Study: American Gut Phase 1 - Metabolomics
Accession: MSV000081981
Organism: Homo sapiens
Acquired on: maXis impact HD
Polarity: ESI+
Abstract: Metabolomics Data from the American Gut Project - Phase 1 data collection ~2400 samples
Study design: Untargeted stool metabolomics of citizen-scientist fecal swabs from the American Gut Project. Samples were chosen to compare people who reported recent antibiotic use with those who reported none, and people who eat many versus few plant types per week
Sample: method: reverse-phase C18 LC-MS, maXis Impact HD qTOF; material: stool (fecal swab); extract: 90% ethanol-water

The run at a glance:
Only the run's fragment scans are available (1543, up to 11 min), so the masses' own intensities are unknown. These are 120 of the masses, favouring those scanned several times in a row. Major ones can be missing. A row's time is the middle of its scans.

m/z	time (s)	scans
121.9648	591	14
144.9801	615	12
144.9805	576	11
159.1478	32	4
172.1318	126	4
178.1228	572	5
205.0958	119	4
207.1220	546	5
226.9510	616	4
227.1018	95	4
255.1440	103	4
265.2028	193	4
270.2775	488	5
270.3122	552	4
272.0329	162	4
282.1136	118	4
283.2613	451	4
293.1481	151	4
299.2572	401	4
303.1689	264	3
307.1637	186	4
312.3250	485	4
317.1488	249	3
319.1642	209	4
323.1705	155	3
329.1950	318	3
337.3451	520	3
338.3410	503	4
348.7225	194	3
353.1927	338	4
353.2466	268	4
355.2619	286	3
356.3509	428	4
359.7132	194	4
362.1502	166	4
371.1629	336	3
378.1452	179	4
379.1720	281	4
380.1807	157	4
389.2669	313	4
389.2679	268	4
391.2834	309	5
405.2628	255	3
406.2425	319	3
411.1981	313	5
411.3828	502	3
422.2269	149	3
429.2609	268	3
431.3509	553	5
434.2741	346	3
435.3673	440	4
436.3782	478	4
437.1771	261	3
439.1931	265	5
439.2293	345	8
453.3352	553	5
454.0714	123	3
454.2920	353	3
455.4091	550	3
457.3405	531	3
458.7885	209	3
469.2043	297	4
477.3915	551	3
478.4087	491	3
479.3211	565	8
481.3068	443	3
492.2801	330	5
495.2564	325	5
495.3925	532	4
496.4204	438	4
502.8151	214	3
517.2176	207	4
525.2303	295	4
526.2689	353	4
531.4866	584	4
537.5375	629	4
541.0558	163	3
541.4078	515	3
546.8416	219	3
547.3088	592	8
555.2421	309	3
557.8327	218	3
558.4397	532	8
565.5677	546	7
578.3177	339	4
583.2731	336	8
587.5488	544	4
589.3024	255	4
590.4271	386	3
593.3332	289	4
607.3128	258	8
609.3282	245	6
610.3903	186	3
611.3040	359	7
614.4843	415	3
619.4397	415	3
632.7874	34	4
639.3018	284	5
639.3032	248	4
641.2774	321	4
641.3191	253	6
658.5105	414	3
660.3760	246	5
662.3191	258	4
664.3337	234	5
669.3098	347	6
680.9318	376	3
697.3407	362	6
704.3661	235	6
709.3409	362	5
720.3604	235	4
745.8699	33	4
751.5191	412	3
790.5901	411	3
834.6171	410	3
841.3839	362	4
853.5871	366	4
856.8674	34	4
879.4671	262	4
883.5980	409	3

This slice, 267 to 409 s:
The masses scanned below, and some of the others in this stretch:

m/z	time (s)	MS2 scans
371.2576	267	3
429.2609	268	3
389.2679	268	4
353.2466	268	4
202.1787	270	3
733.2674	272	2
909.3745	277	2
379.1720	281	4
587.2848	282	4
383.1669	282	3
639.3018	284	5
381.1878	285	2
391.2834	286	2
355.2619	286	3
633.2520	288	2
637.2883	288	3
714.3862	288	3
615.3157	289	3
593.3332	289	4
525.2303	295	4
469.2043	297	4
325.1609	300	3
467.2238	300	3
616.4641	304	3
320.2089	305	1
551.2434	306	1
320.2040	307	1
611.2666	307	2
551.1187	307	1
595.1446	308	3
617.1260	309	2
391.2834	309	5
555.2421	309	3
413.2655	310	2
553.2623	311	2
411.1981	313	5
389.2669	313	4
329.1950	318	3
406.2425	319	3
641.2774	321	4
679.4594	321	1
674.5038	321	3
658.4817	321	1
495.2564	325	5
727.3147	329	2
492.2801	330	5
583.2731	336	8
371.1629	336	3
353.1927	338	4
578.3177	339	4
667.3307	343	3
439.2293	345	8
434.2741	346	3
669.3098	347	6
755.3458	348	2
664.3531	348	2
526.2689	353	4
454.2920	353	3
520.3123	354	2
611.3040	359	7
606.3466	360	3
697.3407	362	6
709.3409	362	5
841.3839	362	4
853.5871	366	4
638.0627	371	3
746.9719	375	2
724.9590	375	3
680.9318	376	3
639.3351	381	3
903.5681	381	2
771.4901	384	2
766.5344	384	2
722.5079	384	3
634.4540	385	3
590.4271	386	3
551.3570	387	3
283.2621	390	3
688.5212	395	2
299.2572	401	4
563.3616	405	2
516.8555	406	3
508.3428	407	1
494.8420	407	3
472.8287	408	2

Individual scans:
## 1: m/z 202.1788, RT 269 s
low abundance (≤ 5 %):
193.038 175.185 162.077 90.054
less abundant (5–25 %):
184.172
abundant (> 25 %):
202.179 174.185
Likely formula C11H23NO2 ([M+H]+, ion C11H24NO2+). A better scan would help confirm this. Confidence 0.75.
Peak assignments:
m/z 90.054 C3H8NO2+
m/z 174.185 C10H24NO+
m/z 202.179 precursor

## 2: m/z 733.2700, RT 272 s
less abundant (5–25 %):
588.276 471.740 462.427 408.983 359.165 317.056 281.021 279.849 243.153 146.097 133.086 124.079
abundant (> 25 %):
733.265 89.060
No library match. Formula: undetermined. Low-mass fragments fit 146.097 C10H12N+, 89.060 C4H9O2+. Commonly read as 89.060 (polyethylene glycol unit), though other structures fit.

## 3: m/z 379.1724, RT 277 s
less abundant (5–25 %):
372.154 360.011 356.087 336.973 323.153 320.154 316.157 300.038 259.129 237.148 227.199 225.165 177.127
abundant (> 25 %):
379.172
Composition C18H28NaO7+; not identified further. A better scan would help confirm this.

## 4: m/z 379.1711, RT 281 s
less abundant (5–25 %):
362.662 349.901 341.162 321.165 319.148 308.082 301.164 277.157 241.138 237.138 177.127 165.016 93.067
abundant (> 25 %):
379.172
Composition C18H28NaO7+; not identified further. A better scan would help confirm this.

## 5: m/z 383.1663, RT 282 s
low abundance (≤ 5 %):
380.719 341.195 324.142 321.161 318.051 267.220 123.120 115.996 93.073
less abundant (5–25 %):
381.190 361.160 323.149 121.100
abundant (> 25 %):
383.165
Tentative composition C17H28NaO8+. A better scan would help confirm this.

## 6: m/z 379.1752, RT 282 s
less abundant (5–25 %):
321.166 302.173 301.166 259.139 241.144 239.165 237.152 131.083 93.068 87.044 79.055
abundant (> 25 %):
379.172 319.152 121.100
Composition C20H27O7+; not identified further.

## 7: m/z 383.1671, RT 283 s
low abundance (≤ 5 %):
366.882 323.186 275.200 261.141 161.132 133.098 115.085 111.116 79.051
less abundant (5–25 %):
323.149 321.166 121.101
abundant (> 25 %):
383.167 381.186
Likely formula C17H28O8 ([M+Na]+, ion C17H28NaO8+).

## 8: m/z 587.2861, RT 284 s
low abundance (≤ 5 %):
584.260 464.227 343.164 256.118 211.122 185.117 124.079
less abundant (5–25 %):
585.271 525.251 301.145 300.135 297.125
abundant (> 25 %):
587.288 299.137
Tentative composition C33H39N4O6+. Confidence 0.79. Likely class: Tetrapyrroles and derivatives.
Peak assignments:
m/z 185.117 C10H17O3+
m/z 211.122 C14H15N2+
m/z 256.118 C12H18NO5+
m/z 299.137 C17H19N2O3+
m/z 343.164 C19H23N2O4+
m/z 525.251 C31H33N4O4+
m/z 587.288 precursor
Ranked candidates for C33H38N4O6 [M+H]+:
CC=C1C(=Cc2[nH]c(C=c3[nH]c(=CC4=NC(=O)C(CC)=C4C)c(C)c3CCC(=O)O)c(CCC(=O)O)c2C)N=C(O)C1C, p=9%
C=CC1=C(C)C(=Cc2[nH]c(Cc3[nH]c(C=C4NC(=O)C(C)C4=CC)c(C)c3CCC(=O)O)c(CCC(=O)O)c2C)NC1=O, p=4%
C=CC1=C(C)C(=Cc2[nH]c(Cc3[nH]c(CC4NC(=O)C(C)=C4C=C)c(C)c3CCC(=O)O)c(CCC(=O)O)c2C)NC1=O, p=4%
none of these, p=83%

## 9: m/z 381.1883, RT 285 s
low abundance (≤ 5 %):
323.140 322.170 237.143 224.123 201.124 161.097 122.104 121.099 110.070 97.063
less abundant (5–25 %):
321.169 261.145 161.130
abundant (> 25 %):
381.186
Tentative composition C18H30NaO7+.

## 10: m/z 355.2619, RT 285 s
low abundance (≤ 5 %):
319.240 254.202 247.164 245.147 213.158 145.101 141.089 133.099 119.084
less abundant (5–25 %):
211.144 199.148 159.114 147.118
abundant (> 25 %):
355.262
Tentative composition C24H35O2+.

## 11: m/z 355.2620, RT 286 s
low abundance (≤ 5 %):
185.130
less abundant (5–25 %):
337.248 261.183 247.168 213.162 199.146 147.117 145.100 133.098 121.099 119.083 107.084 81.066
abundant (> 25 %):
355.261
Tentative composition C24H35O2+.

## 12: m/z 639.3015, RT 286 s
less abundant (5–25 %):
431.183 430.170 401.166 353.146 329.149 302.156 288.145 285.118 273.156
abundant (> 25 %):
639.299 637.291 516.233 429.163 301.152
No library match. Formula: undetermined.

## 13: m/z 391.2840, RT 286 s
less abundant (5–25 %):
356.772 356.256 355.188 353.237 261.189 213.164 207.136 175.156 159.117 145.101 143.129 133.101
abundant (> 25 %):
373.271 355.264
Likely formula C24H38O4 ([M+H]+, ion C24H39O4+). Confidence 0.70. Likely class: Steroids and steroid derivatives.
Peak assignments:
m/z 133.101 C10H13+
m/z 145.101 C11H13+
m/z 159.117 C12H15+
m/z 213.164 C16H21+
m/z 355.264 C24H35O2+
m/z 373.271 C24H37O3+

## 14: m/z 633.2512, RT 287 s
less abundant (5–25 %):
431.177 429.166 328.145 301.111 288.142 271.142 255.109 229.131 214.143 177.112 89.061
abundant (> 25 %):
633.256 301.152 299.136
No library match. Formula: undetermined. Low-mass fragments fit 89.061 C4H9O2+. Commonly read as 89.061 (polyethylene glycol unit), though other structures fit.

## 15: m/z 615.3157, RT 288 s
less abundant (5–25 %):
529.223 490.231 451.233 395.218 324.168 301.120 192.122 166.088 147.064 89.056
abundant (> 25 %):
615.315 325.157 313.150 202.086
Likely formula C33H44N4O6 ([M+Na]+, ion C33H44N4NaO6+). Confidence 0.85. Likely class: Tetrapyrroles and derivatives.
Peak assignments:
m/z 202.086 C12H12NO2+
m/z 615.315 precursor
Ranked candidates for C33H44N4O6 [M+Na]+:
Urobilinogen, CCC1=C(C)C(Cc2[nH]c(Cc3[nH]c(CC4NC(=O)C(C)=C4CC)c(C)c3CCC(=O)O)c(CCC(=O)O)c2C)NC1=O, p=47%
none of these, p=53%

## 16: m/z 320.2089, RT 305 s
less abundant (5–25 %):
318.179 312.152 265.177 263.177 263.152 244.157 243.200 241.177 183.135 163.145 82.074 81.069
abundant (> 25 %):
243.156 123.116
Tentative composition C15H30NO6+. Another ion of the same compound would help confirm this.

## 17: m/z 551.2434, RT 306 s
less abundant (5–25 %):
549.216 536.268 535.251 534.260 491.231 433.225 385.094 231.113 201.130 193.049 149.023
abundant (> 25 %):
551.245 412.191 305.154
Tentative composition C26H40NaO11+. A better scan would help confirm this.

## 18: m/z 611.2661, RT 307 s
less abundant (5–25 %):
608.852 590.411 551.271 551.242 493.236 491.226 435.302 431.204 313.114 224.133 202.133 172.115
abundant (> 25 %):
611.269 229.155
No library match. Formula: undetermined. Neutral losses: C2H4O2 to 551.242, C6H12O6 to 431.204.

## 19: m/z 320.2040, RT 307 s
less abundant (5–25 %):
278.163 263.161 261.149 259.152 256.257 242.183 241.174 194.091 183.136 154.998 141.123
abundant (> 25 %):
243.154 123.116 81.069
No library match. Formula: undetermined. Low-mass fragments fit 123.116 C9H15+, 81.069 C6H9+.

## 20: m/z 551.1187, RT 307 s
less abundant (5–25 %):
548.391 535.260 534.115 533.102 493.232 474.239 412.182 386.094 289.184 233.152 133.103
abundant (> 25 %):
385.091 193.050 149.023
Tentative composition C28H23O12+. Confidence 0.82.
Peak assignments:
m/z 149.023 C8H5O3+
m/z 193.050 C10H9O4+
m/z 385.091 C20H17O8+
Ranked candidates for C28H22O12 [M+H]+:
O=C(O)c1ccc(C(=O)OCCOC(=O)c2ccc(C(=O)OCCOC(=O)c3ccc(C(=O)O)cc3)cc2)cc1, p=31%
none of these, p=69%

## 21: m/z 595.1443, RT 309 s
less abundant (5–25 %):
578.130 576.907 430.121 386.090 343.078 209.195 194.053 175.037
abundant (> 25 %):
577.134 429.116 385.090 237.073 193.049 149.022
Tentatively O=C(O)c1ccc(C(=O)OCCOC(=O)c2ccc(C(=O)OCCOC(=O)c3ccc(C(=O)OCCO)cc3)cc2)cc1 (C30H26O13, [M+H]+). Confidence 0.58.
Peak assignments:
m/z 149.022 C8H5O3+
m/z 193.049 C10H9O4+
m/z 385.090 C20H17O8+
m/z 429.116 C22H21O9+
m/z 577.134 C30H25O12+
Ranked candidates for C30H26O13 [M+H]+:
O=C(O)c1ccc(C(=O)OCCOC(=O)c2ccc(C(=O)OCCOC(=O)c3ccc(C(=O)OCCO)cc3)cc2)cc1, p=58%
none of these, p=42%

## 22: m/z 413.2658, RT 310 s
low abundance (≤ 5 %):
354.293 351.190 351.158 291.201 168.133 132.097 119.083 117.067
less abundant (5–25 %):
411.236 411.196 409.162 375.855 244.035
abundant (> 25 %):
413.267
Tentative composition C24H38NaO4+. A better scan would help confirm this.

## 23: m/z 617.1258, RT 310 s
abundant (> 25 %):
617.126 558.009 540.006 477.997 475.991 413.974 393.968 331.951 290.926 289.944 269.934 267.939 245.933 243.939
Comes out with scan 21, and together they fit one molecule, C30H26O13, as [M+H]+ there and [M+Na]+ here. From this scan alone: Reads as inorganic or metal-containing ion. A better scan would help confirm this. Confidence 0.78.

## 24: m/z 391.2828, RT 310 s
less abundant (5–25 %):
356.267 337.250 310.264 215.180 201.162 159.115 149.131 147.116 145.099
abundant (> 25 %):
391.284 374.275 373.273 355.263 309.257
Tentatively 12-Ketolithocholic acid, CC(CCC(=O)O)C1CCC2C3CCC4CC(O)CCC4(C)C3CC(=O)C12C (C24H38O4, [M+H]+). Confidence 0.59. Likely class: Steroids and steroid derivatives.
Peak assignments:
m/z 147.116 C11H15+
m/z 201.162 C15H21+
m/z 309.257 C23H33+
m/z 337.250 C24H33O+
m/z 355.263 C24H35O2+
m/z 373.273 C24H37O3+
m/z 391.284 precursor
Ranked candidates for C24H38O4 [M+H]+:
12-Ketolithocholic acid, CC(CCC(=O)O)C1CCC2C3CCC4CC(O)CCC4(C)C3CC(=O)C12C, p=59%
CC(CCC(=O)O)C1CCC2C3CCC4CCCCC4(C)C3C(=O)C(O)C12C, p=7%
3beta-Hydroxy-11-oxo-5beta-cholan-24-oic Acid, CC(CCC(=O)O)C1CCC2C3CCC4CC(O)CCC4(C)C3C(=O)CC12C, p=4%
3a,7k-chenodeoxy-cholic-acid, CC(CCC(=O)O)C1CCC2C3C(=O)CC4CC(O)CCC4(C)C3CCC12C, p=4%
7beta-Hydroxy-12-oxo-5beta-cholan-24-oic Acid, CC(CCC(=O)O)C1CCC2C3C(O)CC4CCCCC4(C)C3CC(=O)C12C, p=4%
none of these, p=22%

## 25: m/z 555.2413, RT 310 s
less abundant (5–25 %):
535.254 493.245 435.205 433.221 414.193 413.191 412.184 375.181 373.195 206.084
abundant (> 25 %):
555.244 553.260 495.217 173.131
Tentative composition C25H40NaO12+. A better scan would help confirm this.

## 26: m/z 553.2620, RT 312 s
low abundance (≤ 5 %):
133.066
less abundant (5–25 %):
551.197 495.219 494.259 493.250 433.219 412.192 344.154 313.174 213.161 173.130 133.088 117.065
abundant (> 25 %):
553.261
Tentative composition C26H42NaO11+. A better scan would help confirm this.

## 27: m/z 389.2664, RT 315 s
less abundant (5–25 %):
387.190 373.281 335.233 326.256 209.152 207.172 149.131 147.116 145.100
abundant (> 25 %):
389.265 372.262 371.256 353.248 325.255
Composition C24H37O4+; not identified further. A better scan would help confirm this. Confidence 0.95.
Peak assignments:
m/z 145.100 C11H13+
m/z 147.116 C11H15+
m/z 353.248 C24H33O2+
m/z 371.256 C24H35O3+
m/z 389.265 precursor
Ranked candidates for C24H36O4 [M+H]+:
3,12-Diketocholanic acid, CC(CCC(=O)O)C1CCC2C3CCC4CC(=O)CCC4(C)C3CC(=O)C12C, p=15%
3,11-Dioxo-5beta-cholan-24-oic Acid, CC(CCC(=O)O)C1CCC2C3CCC4CC(=O)CCC4(C)C3C(=O)CC12C, p=4%
none of these, p=81%

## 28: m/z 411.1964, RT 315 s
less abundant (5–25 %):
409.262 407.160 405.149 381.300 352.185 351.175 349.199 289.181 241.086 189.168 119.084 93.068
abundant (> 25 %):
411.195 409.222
Composition C19H32NaO8+; not identified further. A better scan would help confirm this.

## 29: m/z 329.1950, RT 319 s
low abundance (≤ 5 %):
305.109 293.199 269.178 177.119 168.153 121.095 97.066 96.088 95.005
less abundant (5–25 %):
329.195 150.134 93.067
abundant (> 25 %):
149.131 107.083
Likely formula C17H28O6 ([M+H]+, ion C17H29O6+). A better scan would help confirm this. Confidence 0.78.
Peak assignments:
m/z 149.131 C11H17+
m/z 329.195 precursor

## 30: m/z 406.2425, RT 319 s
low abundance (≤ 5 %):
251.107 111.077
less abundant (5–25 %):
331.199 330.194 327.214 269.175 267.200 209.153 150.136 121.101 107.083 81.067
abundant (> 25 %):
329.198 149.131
Tentative composition C19H36NO8+. A better scan would help confirm this.

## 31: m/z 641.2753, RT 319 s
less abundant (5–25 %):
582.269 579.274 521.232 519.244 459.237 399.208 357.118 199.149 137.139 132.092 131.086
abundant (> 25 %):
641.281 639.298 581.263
Tentative composition C29H46NaO14+. A better scan would help confirm this.

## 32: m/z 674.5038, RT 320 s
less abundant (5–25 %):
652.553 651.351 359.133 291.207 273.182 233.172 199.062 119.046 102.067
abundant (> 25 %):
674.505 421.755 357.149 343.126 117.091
Tentative composition C33H72NO12+. A better scan would help confirm this.

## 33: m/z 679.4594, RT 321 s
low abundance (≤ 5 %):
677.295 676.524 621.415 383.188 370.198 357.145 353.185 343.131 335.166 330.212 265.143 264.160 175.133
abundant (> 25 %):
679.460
Tentative composition C33H68NaO12+. Another ion of the same compound would help confirm this.

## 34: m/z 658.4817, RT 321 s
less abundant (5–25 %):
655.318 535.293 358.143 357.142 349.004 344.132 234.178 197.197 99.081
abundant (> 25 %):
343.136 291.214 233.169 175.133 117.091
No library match. Formula candidates: C35H68N3O6S+ 0.12. Low-mass fragments fit 99.081 C6H11O+.

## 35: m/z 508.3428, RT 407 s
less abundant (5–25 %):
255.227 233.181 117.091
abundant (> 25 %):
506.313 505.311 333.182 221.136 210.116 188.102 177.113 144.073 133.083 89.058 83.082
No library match. Formula: undetermined.

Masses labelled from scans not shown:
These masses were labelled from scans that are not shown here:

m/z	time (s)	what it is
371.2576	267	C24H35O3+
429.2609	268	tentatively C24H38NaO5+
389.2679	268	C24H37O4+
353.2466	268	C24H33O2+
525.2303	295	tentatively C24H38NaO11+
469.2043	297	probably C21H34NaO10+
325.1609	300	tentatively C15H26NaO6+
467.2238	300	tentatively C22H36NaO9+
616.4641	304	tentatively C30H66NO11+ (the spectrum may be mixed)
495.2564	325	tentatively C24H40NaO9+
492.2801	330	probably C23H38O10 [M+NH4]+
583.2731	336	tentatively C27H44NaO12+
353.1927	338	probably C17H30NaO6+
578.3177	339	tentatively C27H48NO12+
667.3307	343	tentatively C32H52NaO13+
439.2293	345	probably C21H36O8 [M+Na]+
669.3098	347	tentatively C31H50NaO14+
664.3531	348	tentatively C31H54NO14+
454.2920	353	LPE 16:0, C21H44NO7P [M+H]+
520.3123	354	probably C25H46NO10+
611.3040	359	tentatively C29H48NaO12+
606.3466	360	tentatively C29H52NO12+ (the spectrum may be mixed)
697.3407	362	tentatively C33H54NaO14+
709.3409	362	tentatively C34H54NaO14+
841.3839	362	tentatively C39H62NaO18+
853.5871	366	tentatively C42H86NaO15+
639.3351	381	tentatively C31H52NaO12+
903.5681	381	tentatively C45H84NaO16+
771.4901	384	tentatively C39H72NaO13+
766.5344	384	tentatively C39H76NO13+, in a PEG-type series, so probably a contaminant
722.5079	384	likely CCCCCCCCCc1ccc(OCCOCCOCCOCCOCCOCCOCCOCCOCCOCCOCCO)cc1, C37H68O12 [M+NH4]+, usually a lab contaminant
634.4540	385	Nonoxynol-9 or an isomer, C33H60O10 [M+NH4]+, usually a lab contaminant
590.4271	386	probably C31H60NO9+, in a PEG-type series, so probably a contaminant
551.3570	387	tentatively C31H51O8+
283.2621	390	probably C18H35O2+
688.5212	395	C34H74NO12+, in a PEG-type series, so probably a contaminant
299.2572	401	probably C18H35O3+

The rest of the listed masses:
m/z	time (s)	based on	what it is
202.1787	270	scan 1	probably C11H23NO2 [M+H]+
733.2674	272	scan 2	unknown
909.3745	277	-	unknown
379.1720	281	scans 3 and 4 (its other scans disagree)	probably C18H28NaO7+
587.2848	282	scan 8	tentatively C33H39N4O6+
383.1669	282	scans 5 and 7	probably C17H28O8 [M+Na]+
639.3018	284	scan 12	unknown
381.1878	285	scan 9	tentatively C18H30NaO7+
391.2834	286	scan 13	probably C24H38O4 [M+H]+
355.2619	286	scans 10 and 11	tentatively C24H35O2+
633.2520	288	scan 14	unknown
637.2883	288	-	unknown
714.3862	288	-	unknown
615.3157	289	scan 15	probably C33H44N4O6 [M+Na]+
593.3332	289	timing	probably [M+H]+ of the molecule that gives 615.3157 (C33H44N4O6)
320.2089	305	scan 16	tentatively C15H30NO6+
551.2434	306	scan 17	tentatively C26H40NaO11+
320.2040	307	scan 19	unknown
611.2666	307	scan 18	unknown
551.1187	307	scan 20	tentatively C28H23O12+
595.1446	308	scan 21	tentatively O=C(O)c1ccc(C(=O)OCCOC(=O)c2ccc(C(=O)OCCOC(=O)c3ccc(C(=O)OCCO)cc3)cc2)cc1, C30H26O13 [M+H]+, usually a lab contaminant
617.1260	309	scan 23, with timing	probably [M+Na]+ of the molecule that gives 595.1446 (C30H26O13), usually a lab contaminant
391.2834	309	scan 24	tentatively 12-Ketolithocholic acid, C24H38O4 [M+H]+
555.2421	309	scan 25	tentatively C25H40NaO12+
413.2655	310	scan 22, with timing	probably [M+Na]+ of the molecule that gives 391.2834 (tentatively 12-Ketolithocholic acid)
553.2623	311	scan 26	tentatively C26H42NaO11+
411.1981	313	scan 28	probably C19H32NaO8+
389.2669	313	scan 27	probably C24H37O4+
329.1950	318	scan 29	probably C17H28O6 [M+H]+
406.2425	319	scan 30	tentatively C19H36NO8+
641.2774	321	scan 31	tentatively C29H46NaO14+
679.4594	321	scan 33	tentatively C33H68NaO12+
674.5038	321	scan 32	tentatively C33H72NO12+
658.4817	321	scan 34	unknown
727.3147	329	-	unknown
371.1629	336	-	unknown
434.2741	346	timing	probably [M+NH4]+ of the molecule that gives 439.2293 (C21H36O8)
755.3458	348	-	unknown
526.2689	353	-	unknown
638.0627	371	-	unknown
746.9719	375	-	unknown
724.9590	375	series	probably a PEG-type polymer or detergent, in a series 44.026 Da apart in neutral mass
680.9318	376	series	probably a PEG-type polymer or detergent, in a series 44.026 Da apart in neutral mass
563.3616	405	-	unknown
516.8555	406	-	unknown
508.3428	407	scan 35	unknown
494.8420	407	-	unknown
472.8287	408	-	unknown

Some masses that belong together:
- At 289 s, 2 masses probably come from one molecule, C33H44N4O6: 615.3157 [M+Na]+ and 593.3332 [M+H]+.
- At 308 s, 2 masses probably come from one molecule, tentatively O=C(O)c1ccc(C(=O)OCCOC(=O)c2ccc(C(=O)OCCOC(=O)c3ccc(C(=O)OCCO)cc3)cc2)cc1 (C30H26O13), usually a lab contaminant: 595.1446 [M+H]+ and 617.1260 [M+Na]+.
- At 309 s, 2 masses probably come from one molecule, tentatively 12-Ketolithocholic acid (C24H38O4): 391.2834 [M+H]+ and 413.2655 [M+Na]+.
- At 345 s, 2 masses probably come from one molecule, C21H36O8: 439.2293 [M+Na]+ and 434.2741 [M+NH4]+.